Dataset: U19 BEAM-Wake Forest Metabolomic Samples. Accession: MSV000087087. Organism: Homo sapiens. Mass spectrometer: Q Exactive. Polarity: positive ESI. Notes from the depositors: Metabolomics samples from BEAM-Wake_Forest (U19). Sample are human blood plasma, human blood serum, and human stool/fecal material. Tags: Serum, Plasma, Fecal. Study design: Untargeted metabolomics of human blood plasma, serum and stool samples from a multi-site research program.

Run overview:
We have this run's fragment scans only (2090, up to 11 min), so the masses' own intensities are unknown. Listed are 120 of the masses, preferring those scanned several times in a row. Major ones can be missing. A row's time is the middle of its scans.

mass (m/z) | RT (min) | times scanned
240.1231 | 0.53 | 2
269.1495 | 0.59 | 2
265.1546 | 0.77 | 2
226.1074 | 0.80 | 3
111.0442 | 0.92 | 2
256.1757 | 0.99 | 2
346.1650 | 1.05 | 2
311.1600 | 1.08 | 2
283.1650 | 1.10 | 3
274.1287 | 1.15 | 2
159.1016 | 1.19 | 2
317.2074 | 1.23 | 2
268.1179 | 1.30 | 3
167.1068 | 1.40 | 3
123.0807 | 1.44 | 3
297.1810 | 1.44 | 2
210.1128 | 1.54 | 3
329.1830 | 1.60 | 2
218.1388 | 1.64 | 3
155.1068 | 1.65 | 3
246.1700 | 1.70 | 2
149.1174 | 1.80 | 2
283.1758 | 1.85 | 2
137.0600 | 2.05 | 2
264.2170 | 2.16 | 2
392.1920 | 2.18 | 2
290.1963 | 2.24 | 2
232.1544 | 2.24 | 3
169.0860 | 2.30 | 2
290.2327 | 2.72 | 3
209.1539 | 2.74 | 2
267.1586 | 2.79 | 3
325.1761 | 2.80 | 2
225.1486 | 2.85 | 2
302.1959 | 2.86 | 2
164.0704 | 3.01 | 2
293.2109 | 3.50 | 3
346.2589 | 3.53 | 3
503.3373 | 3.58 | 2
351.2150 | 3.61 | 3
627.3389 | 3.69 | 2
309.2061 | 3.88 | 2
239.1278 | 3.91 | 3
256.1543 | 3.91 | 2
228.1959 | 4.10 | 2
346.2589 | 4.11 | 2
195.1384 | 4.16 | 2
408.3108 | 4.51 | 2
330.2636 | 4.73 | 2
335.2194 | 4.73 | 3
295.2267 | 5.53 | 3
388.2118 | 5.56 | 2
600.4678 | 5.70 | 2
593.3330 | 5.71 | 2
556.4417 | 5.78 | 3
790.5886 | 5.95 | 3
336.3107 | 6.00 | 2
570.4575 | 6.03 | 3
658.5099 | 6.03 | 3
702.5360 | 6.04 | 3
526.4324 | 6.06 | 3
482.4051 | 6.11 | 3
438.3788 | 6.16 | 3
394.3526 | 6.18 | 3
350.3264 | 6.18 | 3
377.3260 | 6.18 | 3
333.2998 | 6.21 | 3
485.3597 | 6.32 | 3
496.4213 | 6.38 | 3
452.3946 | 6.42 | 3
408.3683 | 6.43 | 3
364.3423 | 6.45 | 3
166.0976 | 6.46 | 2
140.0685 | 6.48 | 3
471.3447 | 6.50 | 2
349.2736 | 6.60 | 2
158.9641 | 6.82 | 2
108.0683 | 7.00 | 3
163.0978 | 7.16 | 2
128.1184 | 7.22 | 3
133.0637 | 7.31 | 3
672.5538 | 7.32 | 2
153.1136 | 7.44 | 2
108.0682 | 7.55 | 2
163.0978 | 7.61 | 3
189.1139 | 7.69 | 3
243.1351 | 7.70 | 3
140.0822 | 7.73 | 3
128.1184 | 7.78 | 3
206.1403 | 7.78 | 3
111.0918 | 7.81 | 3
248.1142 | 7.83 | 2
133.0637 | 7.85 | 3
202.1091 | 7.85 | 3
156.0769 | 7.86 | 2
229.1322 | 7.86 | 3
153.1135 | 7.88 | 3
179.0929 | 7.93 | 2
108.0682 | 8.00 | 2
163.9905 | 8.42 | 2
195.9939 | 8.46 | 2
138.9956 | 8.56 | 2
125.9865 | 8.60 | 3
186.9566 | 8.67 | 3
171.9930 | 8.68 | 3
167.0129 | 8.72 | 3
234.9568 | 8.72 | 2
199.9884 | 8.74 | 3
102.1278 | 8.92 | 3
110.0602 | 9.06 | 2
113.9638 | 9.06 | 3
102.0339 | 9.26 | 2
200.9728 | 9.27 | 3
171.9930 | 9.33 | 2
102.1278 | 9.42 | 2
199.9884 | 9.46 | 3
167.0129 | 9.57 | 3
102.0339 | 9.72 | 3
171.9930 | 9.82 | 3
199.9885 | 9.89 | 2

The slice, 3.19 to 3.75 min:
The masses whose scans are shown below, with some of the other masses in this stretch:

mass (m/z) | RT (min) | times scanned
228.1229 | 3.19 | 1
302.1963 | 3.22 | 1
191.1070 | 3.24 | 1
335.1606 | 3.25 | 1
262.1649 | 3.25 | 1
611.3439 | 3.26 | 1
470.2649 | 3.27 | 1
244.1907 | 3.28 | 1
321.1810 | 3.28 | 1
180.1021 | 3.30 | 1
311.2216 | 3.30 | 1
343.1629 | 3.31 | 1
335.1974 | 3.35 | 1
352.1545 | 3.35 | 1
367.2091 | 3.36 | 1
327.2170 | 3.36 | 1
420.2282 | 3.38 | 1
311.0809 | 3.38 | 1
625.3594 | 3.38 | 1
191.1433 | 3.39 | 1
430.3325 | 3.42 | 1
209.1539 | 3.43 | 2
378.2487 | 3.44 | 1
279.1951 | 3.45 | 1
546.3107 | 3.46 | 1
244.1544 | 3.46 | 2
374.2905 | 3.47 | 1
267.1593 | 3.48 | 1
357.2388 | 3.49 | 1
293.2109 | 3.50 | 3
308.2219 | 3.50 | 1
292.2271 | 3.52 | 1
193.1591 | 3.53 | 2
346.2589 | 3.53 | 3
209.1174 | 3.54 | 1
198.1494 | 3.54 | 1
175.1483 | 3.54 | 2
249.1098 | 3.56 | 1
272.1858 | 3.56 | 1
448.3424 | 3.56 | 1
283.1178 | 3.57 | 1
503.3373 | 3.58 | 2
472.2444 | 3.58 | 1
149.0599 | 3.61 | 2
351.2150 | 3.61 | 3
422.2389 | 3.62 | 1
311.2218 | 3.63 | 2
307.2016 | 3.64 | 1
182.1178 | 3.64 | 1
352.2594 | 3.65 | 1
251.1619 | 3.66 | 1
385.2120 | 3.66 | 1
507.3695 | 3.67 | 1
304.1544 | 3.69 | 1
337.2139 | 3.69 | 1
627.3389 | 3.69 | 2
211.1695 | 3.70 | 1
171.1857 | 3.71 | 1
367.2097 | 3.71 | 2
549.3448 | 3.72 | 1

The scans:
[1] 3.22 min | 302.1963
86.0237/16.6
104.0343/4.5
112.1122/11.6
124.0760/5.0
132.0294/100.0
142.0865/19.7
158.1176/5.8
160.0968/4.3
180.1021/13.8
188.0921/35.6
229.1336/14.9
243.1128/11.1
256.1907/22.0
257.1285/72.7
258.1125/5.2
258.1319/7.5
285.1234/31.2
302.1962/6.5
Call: Ion C15H28NO5+, likely [M+H]+ of C15H27NO5; structure open. (p = 0.95). Class: Carboxylic acids and derivatives.
Annotated peaks: 86.0237: C3H4NO2+; 104.0343: C3H6NO3+; 112.1122: C7H14N+; 124.0760: C7H10NO+; 132.0294: C4H6NO4+; 142.0865: C7H12NO2+; 158.1176: C8H16NO2+; 160.0968: C7H14NO3+; 188.0921: C8H14NO4+; 256.1907: C14H26NO3+ (CH2O2 lost); 302.1962: C15H28NO5+ precursor

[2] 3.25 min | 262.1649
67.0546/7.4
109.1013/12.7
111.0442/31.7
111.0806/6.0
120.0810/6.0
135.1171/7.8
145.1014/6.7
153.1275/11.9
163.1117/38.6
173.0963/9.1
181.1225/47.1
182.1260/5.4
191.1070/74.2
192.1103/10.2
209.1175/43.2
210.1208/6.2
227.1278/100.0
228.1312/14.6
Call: Ion C12H24NO5+, likely [M+NH4]+ of C12H20O5; structure open. (p = 0.99).
Annotated peaks: 67.0546: C5H7+; 109.1013: C8H13+; 111.0442: C6H7O2+; 111.0806: C7H11O+; 135.1171: C10H15+; 145.1014: C11H13+; 153.1275: C10H17O+; 163.1117: C11H15O+; 173.0963: C12H13O+; 181.1225: C11H17O2+; 191.1070: C12H15O2+; 209.1175: C12H17O3+ (2 H2O + NH3 lost); 227.1278: C12H19O4+ (H2O + NH3 lost)

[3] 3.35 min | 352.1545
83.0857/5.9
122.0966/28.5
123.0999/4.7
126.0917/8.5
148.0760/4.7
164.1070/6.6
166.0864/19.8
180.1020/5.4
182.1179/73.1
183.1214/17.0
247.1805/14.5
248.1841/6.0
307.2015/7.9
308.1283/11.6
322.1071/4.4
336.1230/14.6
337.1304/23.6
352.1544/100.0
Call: Best ion formula, uncertain: C21H22NO4+. (p = 0.62).
Annotated peaks: 83.0857: C6H11+; 122.0966: C8H12N+; 126.0917: C7H12NO+; 148.0760: C9H10NO+; 164.1070: C10H14NO+; 166.0864: C9H12NO2+; 180.1020: C10H14NO2+; 182.1179: C10H16NO2+; 308.1283: C19H18NO3+ (C2H4O lost); 322.1071: C19H16NO4+ (C2H6 lost); 336.1230: C20H18NO4+ (CH4 lost); 337.1304: C20H19NO4+•; 352.1544: C21H22NO4+ precursor

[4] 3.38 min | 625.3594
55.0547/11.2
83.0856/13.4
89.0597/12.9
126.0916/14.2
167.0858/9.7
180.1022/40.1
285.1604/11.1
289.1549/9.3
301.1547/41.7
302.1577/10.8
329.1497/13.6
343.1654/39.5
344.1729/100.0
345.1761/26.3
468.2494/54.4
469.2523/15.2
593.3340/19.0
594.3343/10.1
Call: Ion C34H49N4O7+, likely [M+H]+ of C34H48N4O7; structure open. (p = 0.95).
Annotated peaks: 55.0547: C4H7+; 83.0856: C6H11+; 126.0916: C7H12NO+; 167.0858: C13H11+; 180.1022: C10H14NO2+; 285.1604: C17H21N2O2+; 289.1549: C16H21N2O3+; 301.1547: C17H21N2O3+; 329.1497: C18H21N2O4+; 343.1654: C19H23N2O4+; 344.1729: C19H24N2O4+•; 468.2494: C26H34N3O5+; 593.3340: C33H45N4O6+ (CH4O lost)

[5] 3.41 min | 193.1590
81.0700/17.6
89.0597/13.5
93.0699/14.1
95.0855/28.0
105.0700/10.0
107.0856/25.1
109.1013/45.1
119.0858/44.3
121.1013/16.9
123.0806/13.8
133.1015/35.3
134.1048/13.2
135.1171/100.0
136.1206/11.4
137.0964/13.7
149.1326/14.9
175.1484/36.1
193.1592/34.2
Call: The ion is C13H21O+. (p = 1.00).
Annotated peaks: 81.0700: C6H9+; 93.0699: C7H9+; 95.0855: C7H11+ (C6H10O lost); 105.0700: C8H9+ (C5H12O lost); 107.0856: C8H11+ (C5H10O lost); 109.1013: C8H13+ (C5H8O lost); 119.0858: C9H11+ (C4H10O lost); 121.1013: C9H13+ (C4H8O lost); 123.0806: C8H11O+ (C5H10 lost); 133.1015: C10H13+ (C3H8O lost); 135.1171: C10H15+ (C3H6O lost); 137.0964: C9H13O+ (C4H8 lost); 149.1326: C11H17+ (C2H4O lost); 175.1484: C13H19+ (H2O lost); 193.1592: C13H21O+ precursor

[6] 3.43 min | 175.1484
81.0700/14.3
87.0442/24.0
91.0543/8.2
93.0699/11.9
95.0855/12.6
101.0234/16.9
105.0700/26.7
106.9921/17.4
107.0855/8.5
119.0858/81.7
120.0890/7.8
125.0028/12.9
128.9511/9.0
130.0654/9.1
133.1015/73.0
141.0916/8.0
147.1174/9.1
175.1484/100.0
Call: The ion is C13H19+. (p = 0.97).
Annotated peaks: 81.0700: C6H9+ (C7H10 lost); 91.0543: C7H7+ (C6H12 lost); 93.0699: C7H9+ (C6H10 lost); 95.0855: C7H11+ (C6H8 lost); 105.0700: C8H9+ (C5H10 lost); 107.0855: C8H11+ (C5H8 lost); 119.0858: C9H11+ (C4H8 lost); 133.1015: C10H13+ (C3H6 lost); 147.1174: C11H15+ (C2H4 lost); 175.1484: C13H19+ precursor

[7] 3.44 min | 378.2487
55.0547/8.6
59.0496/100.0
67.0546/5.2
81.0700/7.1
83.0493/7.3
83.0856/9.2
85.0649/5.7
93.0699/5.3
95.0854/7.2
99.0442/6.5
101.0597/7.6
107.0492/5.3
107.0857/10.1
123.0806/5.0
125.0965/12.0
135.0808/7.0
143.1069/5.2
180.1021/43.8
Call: The ion is C18H36NO7+. (p = 0.99).
Annotated peaks: 55.0547: C4H7+; 59.0496: C3H7O+; 67.0546: C5H7+; 81.0700: C6H9+; 83.0493: C5H7O+; 83.0856: C6H11+; 85.0649: C5H9O+; 93.0699: C7H9+; 95.0854: C7H11+; 99.0442: C5H7O2+; 101.0597: C5H9O2+; 107.0492: C7H7O+; 107.0857: C8H11+; 123.0806: C8H11O+; 125.0965: C8H13O+; 135.0808: C9H11O+; 143.1069: C8H15O2+; 180.1021: C10H14NO2+

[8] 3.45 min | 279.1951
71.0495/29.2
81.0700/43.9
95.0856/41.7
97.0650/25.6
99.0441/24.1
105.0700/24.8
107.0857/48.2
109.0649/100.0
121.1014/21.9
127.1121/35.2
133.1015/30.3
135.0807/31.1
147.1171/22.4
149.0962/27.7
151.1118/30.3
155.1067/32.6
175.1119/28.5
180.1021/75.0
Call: The ion is C17H27O3+. (p = 0.99).
Annotated peaks: 71.0495: C4H7O+; 81.0700: C6H9+; 95.0856: C7H11+; 97.0650: C6H9O+; 99.0441: C5H7O2+; 105.0700: C8H9+; 107.0857: C8H11+; 109.0649: C7H9O+; 121.1014: C9H13+; 127.1121: C8H15O+; 133.1015: C10H13+; 135.0807: C9H11O+; 147.1171: C11H15+; 149.0962: C10H13O+; 151.1118: C10H15O+; 155.1067: C9H15O2+; 175.1119: C12H15O+

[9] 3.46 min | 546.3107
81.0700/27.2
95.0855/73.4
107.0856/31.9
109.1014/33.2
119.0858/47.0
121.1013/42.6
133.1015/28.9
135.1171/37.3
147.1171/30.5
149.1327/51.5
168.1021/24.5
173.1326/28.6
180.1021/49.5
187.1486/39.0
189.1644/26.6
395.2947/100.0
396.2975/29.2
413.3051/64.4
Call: Low-mass fragments fit 173.1326 C13H17+, 168.1021 C9H14NO2+, 149.1327 C11H17+, 147.1171 C11H15+, 135.1171 C10H15+, 133.1015 C10H13+, 121.1013 C9H13+, 119.0858 C9H11+, 109.1014 C8H13+, 107.0856 C8H11+, 95.0855 C7H11+, 81.0700 C6H9+. No confident formula. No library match.

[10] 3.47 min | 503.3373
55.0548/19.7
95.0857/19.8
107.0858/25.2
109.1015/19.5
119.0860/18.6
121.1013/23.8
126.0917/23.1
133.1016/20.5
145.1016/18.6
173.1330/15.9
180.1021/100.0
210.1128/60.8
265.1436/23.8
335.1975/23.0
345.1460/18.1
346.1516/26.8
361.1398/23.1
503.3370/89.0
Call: Low-mass fragments fit 173.1330 C13H17+, 145.1016 C11H13+, 133.1016 C10H13+, 126.0917 C7H12NO+, 121.1013 C9H13+, 119.0860 C9H11+, 109.1015 C8H13+, 107.0858 C8H11+, 95.0857 C7H11+, 55.0548 C4H7+. No confident formula. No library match.

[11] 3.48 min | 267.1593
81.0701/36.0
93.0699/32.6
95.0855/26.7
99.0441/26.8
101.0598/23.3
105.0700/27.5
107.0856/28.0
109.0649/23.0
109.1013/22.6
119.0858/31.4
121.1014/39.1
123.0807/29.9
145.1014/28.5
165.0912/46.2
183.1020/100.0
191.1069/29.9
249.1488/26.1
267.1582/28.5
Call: The ion is C15H23O4+. (p = 1.00).
Annotated peaks: 81.0701: C6H9+; 93.0699: C7H9+; 95.0855: C7H11+; 99.0441: C5H7O2+; 101.0598: C5H9O2+; 105.0700: C8H9+; 107.0856: C8H11+; 109.0649: C7H9O+; 109.1013: C8H13+; 119.0858: C9H11+; 121.1014: C9H13+; 123.0807: C8H11O+; 145.1014: C11H13+; 165.0912: C10H13O2+; 183.1020: C10H15O3+ (C5H8O lost); 191.1069: C12H15O2+ (C3H8O2 lost); 249.1488: C15H21O3+ (H2O lost); 267.1582: C15H23O4+ precursor

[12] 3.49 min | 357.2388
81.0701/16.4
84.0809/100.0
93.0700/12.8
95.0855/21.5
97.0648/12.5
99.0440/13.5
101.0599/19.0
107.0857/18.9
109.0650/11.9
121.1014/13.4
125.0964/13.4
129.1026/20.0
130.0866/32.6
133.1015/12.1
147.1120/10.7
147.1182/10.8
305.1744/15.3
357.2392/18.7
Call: Ion C18H33N2O5+, likely [M+H]+ of C18H32N2O5; structure open. (p = 0.91).
Annotated peaks: 81.0701: C6H9+; 84.0809: C5H10N+; 93.0700: C7H9+; 95.0855: C7H11+; 97.0648: C6H9O+; 99.0440: C5H7O2+; 101.0599: C5H9O2+; 107.0857: C8H11+; 109.0650: C7H9O+; 121.1014: C9H13+; 125.0964: C8H13O+; 129.1026: C6H13N2O+; 130.0866: C6H12NO2+; 133.1015: C10H13+; 147.1120: C6H15N2O2+; 357.2392: C18H33N2O5+ precursor

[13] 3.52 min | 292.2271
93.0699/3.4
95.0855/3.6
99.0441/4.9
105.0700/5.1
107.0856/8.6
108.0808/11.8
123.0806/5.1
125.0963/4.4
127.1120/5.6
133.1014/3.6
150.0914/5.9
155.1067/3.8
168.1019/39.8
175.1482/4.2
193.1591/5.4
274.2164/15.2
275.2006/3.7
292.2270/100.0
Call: The ion is C18H30NO2+. (p = 0.98).
Annotated peaks: 93.0699: C7H9+; 95.0855: C7H11+; 99.0441: C5H7O2+; 105.0700: C8H9+; 107.0856: C8H11+; 108.0808: C7H10N+; 123.0806: C8H11O+; 125.0963: C8H13O+; 127.1120: C8H15O+; 133.1014: C10H13+; 150.0914: C9H12NO+; 155.1067: C9H15O2+; 168.1019: C9H14NO2+; 175.1482: C13H19+; 193.1591: C13H21O+ (C5H9NO lost); 274.2164: C18H28NO+ (H2O lost); 275.2006: C18H27O2+ (NH3 lost); 292.2270: C18H30NO2+ precursor

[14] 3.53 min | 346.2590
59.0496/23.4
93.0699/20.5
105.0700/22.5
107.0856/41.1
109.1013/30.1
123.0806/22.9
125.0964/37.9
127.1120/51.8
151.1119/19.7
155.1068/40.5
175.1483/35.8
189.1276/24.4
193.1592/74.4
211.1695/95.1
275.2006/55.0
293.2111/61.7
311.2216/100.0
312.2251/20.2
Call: Ion C18H36NO5+, likely [M+NH4]+ of C18H32O5; structure open. (p = 0.92).
Annotated peaks: 59.0496: C3H7O+; 93.0699: C7H9+; 105.0700: C8H9+; 107.0856: C8H11+; 109.1013: C8H13+; 123.0806: C8H11O+; 125.0964: C8H13O+; 127.1120: C8H15O+; 151.1119: C10H15O+; 155.1068: C9H15O2+; 175.1483: C13H19+; 189.1276: C13H17O+; 211.1695: C13H23O2+; 275.2006: C18H27O2+; 293.2111: C18H29O3+ (2 H2O + NH3 lost); 311.2216: C18H31O4+ (H2O + NH3 lost)

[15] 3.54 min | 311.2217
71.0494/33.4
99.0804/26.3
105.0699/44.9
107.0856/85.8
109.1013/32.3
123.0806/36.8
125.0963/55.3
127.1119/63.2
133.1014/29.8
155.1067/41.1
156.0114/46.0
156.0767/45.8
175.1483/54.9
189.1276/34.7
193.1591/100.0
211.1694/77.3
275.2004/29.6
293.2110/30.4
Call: The ion is C18H31O4+. (p = 1.00).
Annotated peaks: 71.0494: C4H7O+; 99.0804: C6H11O+; 105.0699: C8H9+; 107.0856: C8H11+; 109.1013: C8H13+; 123.0806: C8H11O+; 125.0963: C8H13O+; 127.1119: C8H15O+; 133.1014: C10H13+; 155.1067: C9H15O2+; 175.1483: C13H19+; 193.1591: C13H21O+; 211.1694: C13H23O2+; 275.2004: C18H27O2+ (2 H2O lost); 293.2110: C18H29O3+ (H2O lost)

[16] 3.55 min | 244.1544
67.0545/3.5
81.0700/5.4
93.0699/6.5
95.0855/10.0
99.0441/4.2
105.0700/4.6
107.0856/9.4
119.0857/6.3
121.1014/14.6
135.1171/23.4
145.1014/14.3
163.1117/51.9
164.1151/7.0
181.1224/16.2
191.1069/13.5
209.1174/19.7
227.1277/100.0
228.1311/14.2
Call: The ion is C12H22NO4+. (p = 1.00).
Annotated peaks: 81.0700: C6H9+; 93.0699: C7H9+; 95.0855: C7H11+; 99.0441: C5H7O2+; 105.0700: C8H9+; 107.0856: C8H11+; 119.0857: C9H11+; 121.1014: C9H13+; 135.1171: C10H15+; 145.1014: C11H13+; 163.1117: C11H15O+; 181.1224: C11H17O2+ (CH5NO2 lost); 191.1069: C12H15O2+ (2 H2O + NH3 lost); 209.1174: C12H17O3+ (H2O + NH3 lost); 227.1277: C12H19O4+ (NH3 lost)

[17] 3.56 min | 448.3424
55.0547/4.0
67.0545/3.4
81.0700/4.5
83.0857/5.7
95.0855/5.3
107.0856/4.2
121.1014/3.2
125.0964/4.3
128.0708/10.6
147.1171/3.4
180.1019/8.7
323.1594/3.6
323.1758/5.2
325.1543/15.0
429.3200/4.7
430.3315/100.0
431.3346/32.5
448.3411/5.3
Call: The ion is C27H46NO4+. (p = 0.96). Class: Steroids and steroid derivatives.
Annotated peaks: 55.0547: C4H7+; 81.0700: C6H9+; 83.0857: C6H11+; 95.0855: C7H11+; 107.0856: C8H11+; 125.0964: C8H13O+; 128.0708: C6H10NO2+; 180.1019: C10H14NO2+; 430.3315: C27H44NO3+ (H2O lost); 448.3411: C27H46NO4+ precursor

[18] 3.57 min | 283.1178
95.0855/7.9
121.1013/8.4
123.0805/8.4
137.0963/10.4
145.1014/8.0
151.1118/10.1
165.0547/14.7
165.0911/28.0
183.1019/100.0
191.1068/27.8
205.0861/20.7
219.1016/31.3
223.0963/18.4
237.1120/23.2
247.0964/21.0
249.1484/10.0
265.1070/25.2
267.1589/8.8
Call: Ion C14H19O6+, likely [M+H]+ of C14H18O6; structure open. (p = 0.96).
Annotated peaks: 95.0855: C7H11+; 121.1013: C9H13+; 123.0805: C8H11O+; 137.0963: C9H13O+; 145.1014: C11H13+; 151.1118: C10H15O+; 165.0547: C9H9O3+; 165.0911: C10H13O2+; 183.1019: C10H15O3+; 191.1068: C12H15O2+ (C2H4O4 lost); 205.0861: C12H13O3+ (C2H6O3 lost); 219.1016: C13H15O3+ (CH2O2 + H2O lost); 223.0963: C12H15O4+ (C2H4O2 lost); 237.1120: C13H17O4+ (CH2O2 lost); 247.0964: C14H15O4+ (2 H2O lost); 265.1070: C14H17O5+ (H2O lost)
Possible structures for C14H18O6 [M+H]+ (probability): CC1CCC2C(=O)C(=O)OC3OC4(C)CCC1C32OO4: 38%; CC1C(=O)OC2OC3(C)CCC4CC(=O)CC1C42OO3: 3%; none of these: 59%

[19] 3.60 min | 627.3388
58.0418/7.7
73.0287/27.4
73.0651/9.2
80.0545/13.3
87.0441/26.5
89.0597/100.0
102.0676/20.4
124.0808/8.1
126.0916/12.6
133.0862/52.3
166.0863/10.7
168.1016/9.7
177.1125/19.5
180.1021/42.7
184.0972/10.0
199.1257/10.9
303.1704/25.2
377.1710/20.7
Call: Ion C33H47N4O8+, likely [M+H]+ of C33H46N4O8; structure open. (p = 0.87). Class: Tetrapyrroles and derivatives. This scan alone may not settle the call.
Annotated peaks: 73.0287: C3H5O2+; 73.0651: C4H9O+; 87.0441: C4H7O2+; 126.0916: C7H12NO+; 166.0863: C9H12NO2+; 168.1016: C9H14NO2+; 180.1021: C10H14NO2+; 184.0972: C9H14NO3+; 303.1704: C17H23N2O3+; 377.1710: C19H25N2O6+

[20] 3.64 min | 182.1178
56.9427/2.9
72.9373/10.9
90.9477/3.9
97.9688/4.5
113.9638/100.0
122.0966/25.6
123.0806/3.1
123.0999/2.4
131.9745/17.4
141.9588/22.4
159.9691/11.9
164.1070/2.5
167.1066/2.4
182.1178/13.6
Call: Best ion formula, uncertain: C10H16NO2+. This spectrum alone may not be enough to confirm it. Much of the strong signal is not assigned to this ion.

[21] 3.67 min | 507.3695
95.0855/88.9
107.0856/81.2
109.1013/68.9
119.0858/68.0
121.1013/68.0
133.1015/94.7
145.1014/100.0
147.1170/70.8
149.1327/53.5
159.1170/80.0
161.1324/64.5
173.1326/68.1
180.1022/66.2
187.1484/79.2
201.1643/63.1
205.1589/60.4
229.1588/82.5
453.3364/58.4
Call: Level 3: C30H50O6 | [M+H]+ | Gymnemagenin or isomer | CC1(C)CC2C3=CCC4C5(C)CCC(O)C(C)(CO)C5CCC4(C)C3(C)CC(O)C2(CO)C(O)C1O. Compound class: Prenol lipids.
Annotated peaks: 95.0855: C7H11+; 107.0856: C8H11+; 109.1013: C8H13+; 119.0858: C9H11+; 121.1013: C9H13+; 133.1015: C10H13+; 145.1014: C11H13+; 147.1170: C11H15+; 149.1327: C11H17+; 159.1170: C12H15+; 161.1324: C12H17+; 173.1326: C13H17+; 187.1484: C14H19+; 201.1643: C15H21+; 205.1589: C14H21O+; 229.1588: C16H21O+

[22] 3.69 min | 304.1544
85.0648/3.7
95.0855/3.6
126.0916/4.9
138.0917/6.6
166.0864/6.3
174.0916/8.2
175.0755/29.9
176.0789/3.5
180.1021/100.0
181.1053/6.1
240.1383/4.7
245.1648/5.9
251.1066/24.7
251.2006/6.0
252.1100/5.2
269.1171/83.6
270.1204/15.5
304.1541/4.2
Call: The ion is C17H22NO4+. (p = 1.00).
Annotated peaks: 166.0864: C9H12NO2+; 174.0916: C11H12NO+; 175.0755: C11H11O2+; 180.1021: C10H14NO2+; 240.1383: C16H18NO+ (CH2O2 + H2O lost); 251.1066: C17H15O2+ (2 H2O + NH3 lost); 269.1171: C17H17O3+ (H2O + NH3 lost); 304.1541: C17H22NO4+ precursor

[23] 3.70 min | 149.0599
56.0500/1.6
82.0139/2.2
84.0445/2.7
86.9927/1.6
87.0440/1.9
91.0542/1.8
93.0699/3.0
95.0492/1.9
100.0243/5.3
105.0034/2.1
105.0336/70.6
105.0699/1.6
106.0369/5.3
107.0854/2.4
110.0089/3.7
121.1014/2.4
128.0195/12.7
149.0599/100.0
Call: The ion is C9H9O2+. (p = 0.98).
Annotated peaks: 93.0699: C7H9+ (C2O2 lost); 105.0336: C7H5O+ (C2H4O lost); 149.0599: C9H9O2+ precursor

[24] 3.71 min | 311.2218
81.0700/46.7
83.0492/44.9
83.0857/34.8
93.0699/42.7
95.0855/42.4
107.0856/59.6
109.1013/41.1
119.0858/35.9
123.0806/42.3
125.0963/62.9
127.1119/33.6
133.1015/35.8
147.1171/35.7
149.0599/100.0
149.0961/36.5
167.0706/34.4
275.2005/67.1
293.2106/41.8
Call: The ion is C18H31O4+. (p = 0.99).
Annotated peaks: 81.0700: C6H9+; 83.0492: C5H7O+; 83.0857: C6H11+; 93.0699: C7H9+; 95.0855: C7H11+; 107.0856: C8H11+; 109.1013: C8H13+; 119.0858: C9H11+; 123.0806: C8H11O+; 125.0963: C8H13O+; 127.1119: C8H15O+; 133.1015: C10H13+; 147.1171: C11H15+; 149.0599: C9H9O2+; 149.0961: C10H13O+; 167.0706: C9H11O3+; 275.2005: C18H27O2+ (2 H2O lost); 293.2106: C18H29O3+ (H2O lost)

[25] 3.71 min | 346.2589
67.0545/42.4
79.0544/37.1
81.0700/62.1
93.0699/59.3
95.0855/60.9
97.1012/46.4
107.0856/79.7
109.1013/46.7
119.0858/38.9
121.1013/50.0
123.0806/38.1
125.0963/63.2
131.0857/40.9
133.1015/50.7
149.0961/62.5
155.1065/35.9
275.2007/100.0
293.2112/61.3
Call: The ion is C18H36NO5+. (p = 1.00). Class: Fatty Acyls.
Annotated peaks: 67.0545: C5H7+; 79.0544: C6H7+; 81.0700: C6H9+; 93.0699: C7H9+; 95.0855: C7H11+; 97.1012: C7H13+; 107.0856: C8H11+; 109.1013: C8H13+; 119.0858: C9H11+; 121.1013: C9H13+; 123.0806: C8H11O+; 125.0963: C8H13O+; 131.0857: C10H11+; 133.1015: C10H13+; 149.0961: C10H13O+; 155.1065: C9H15O2+; 275.2007: C18H27O2+; 293.2112: C18H29O3+ (2 H2O + NH3 lost)

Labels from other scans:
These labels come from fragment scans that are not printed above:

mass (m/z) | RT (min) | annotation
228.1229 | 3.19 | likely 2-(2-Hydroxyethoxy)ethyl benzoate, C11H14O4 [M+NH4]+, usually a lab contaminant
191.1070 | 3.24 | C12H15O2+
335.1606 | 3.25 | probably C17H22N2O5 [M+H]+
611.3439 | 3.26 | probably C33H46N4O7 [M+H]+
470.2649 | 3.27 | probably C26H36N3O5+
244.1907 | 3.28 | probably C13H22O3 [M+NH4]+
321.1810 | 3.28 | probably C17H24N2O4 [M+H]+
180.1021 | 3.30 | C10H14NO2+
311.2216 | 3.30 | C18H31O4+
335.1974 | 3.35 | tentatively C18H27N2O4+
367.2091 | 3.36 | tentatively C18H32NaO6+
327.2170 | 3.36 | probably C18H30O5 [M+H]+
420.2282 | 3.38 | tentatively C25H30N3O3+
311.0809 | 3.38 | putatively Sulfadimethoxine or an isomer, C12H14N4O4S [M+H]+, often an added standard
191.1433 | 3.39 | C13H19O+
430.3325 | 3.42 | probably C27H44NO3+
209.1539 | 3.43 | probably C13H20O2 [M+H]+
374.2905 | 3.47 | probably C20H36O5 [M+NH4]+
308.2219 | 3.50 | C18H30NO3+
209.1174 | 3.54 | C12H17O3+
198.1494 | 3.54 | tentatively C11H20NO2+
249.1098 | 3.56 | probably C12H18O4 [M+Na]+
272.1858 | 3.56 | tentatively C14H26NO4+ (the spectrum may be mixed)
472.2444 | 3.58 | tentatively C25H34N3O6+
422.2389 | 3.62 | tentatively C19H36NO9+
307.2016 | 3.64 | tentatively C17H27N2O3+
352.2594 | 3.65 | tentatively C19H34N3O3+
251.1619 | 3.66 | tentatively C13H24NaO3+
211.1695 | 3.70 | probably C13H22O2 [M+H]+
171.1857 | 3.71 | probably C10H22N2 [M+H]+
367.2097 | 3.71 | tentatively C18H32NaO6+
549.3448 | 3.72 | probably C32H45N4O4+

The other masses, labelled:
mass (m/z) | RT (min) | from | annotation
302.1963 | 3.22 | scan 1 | probably C15H27NO5 [M+H]+
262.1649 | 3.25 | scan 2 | probably C12H20O5 [M+NH4]+
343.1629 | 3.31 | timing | probably [M+Na]+ of the molecule that gives 321.1810 (C17H24N2O4)
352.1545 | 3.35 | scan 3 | tentatively C21H22NO4+
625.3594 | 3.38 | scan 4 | probably C34H48N4O7 [M+H]+
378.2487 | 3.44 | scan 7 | C18H36NO7+
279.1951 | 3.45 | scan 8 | C17H27O3+
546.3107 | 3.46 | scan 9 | unknown
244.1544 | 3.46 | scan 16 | C12H22NO4+
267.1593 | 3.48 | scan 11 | C15H23O4+
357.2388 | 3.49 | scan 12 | probably C18H32N2O5 [M+H]+
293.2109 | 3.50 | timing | probably [M+H-2H2O]+ of the molecule that gives 346.2589 (C18H32O5)
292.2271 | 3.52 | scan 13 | C18H30NO2+
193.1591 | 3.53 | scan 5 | C13H21O+
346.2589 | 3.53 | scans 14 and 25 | probably C18H32O5 [M+NH4]+
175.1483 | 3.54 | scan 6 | C13H19+
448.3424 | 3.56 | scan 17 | C27H46NO4+
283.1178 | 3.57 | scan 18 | probably C14H18O6 [M+H]+
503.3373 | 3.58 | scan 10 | unknown
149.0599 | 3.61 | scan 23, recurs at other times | C9H9O2+ (perhaps background, or a peak's tail)
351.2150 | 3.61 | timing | probably [M+Na]+ of the molecule that gives 346.2589 (C18H32O5)
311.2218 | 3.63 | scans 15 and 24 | C18H31O4+
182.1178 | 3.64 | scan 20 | tentatively C10H16NO2+ (the spectrum may be mixed)
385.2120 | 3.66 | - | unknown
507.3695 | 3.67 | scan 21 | tentatively Gymnemagenin or an isomer, C30H50O6 [M+H]+
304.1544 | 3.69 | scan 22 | C17H22NO4+
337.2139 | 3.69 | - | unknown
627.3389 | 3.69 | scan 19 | probably C33H46N4O8 [M+H]+

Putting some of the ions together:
- At 3.28 min, 2 masses probably come from one molecule, C17H24N2O4: 321.1810 [M+H]+ and 343.1629 [M+Na]+.
- At 3.53 min, 3 masses probably come from one molecule, C18H32O5: 346.2589 [M+NH4]+, 351.2150 [M+Na]+ and 293.2109 [M+H-2H2O]+.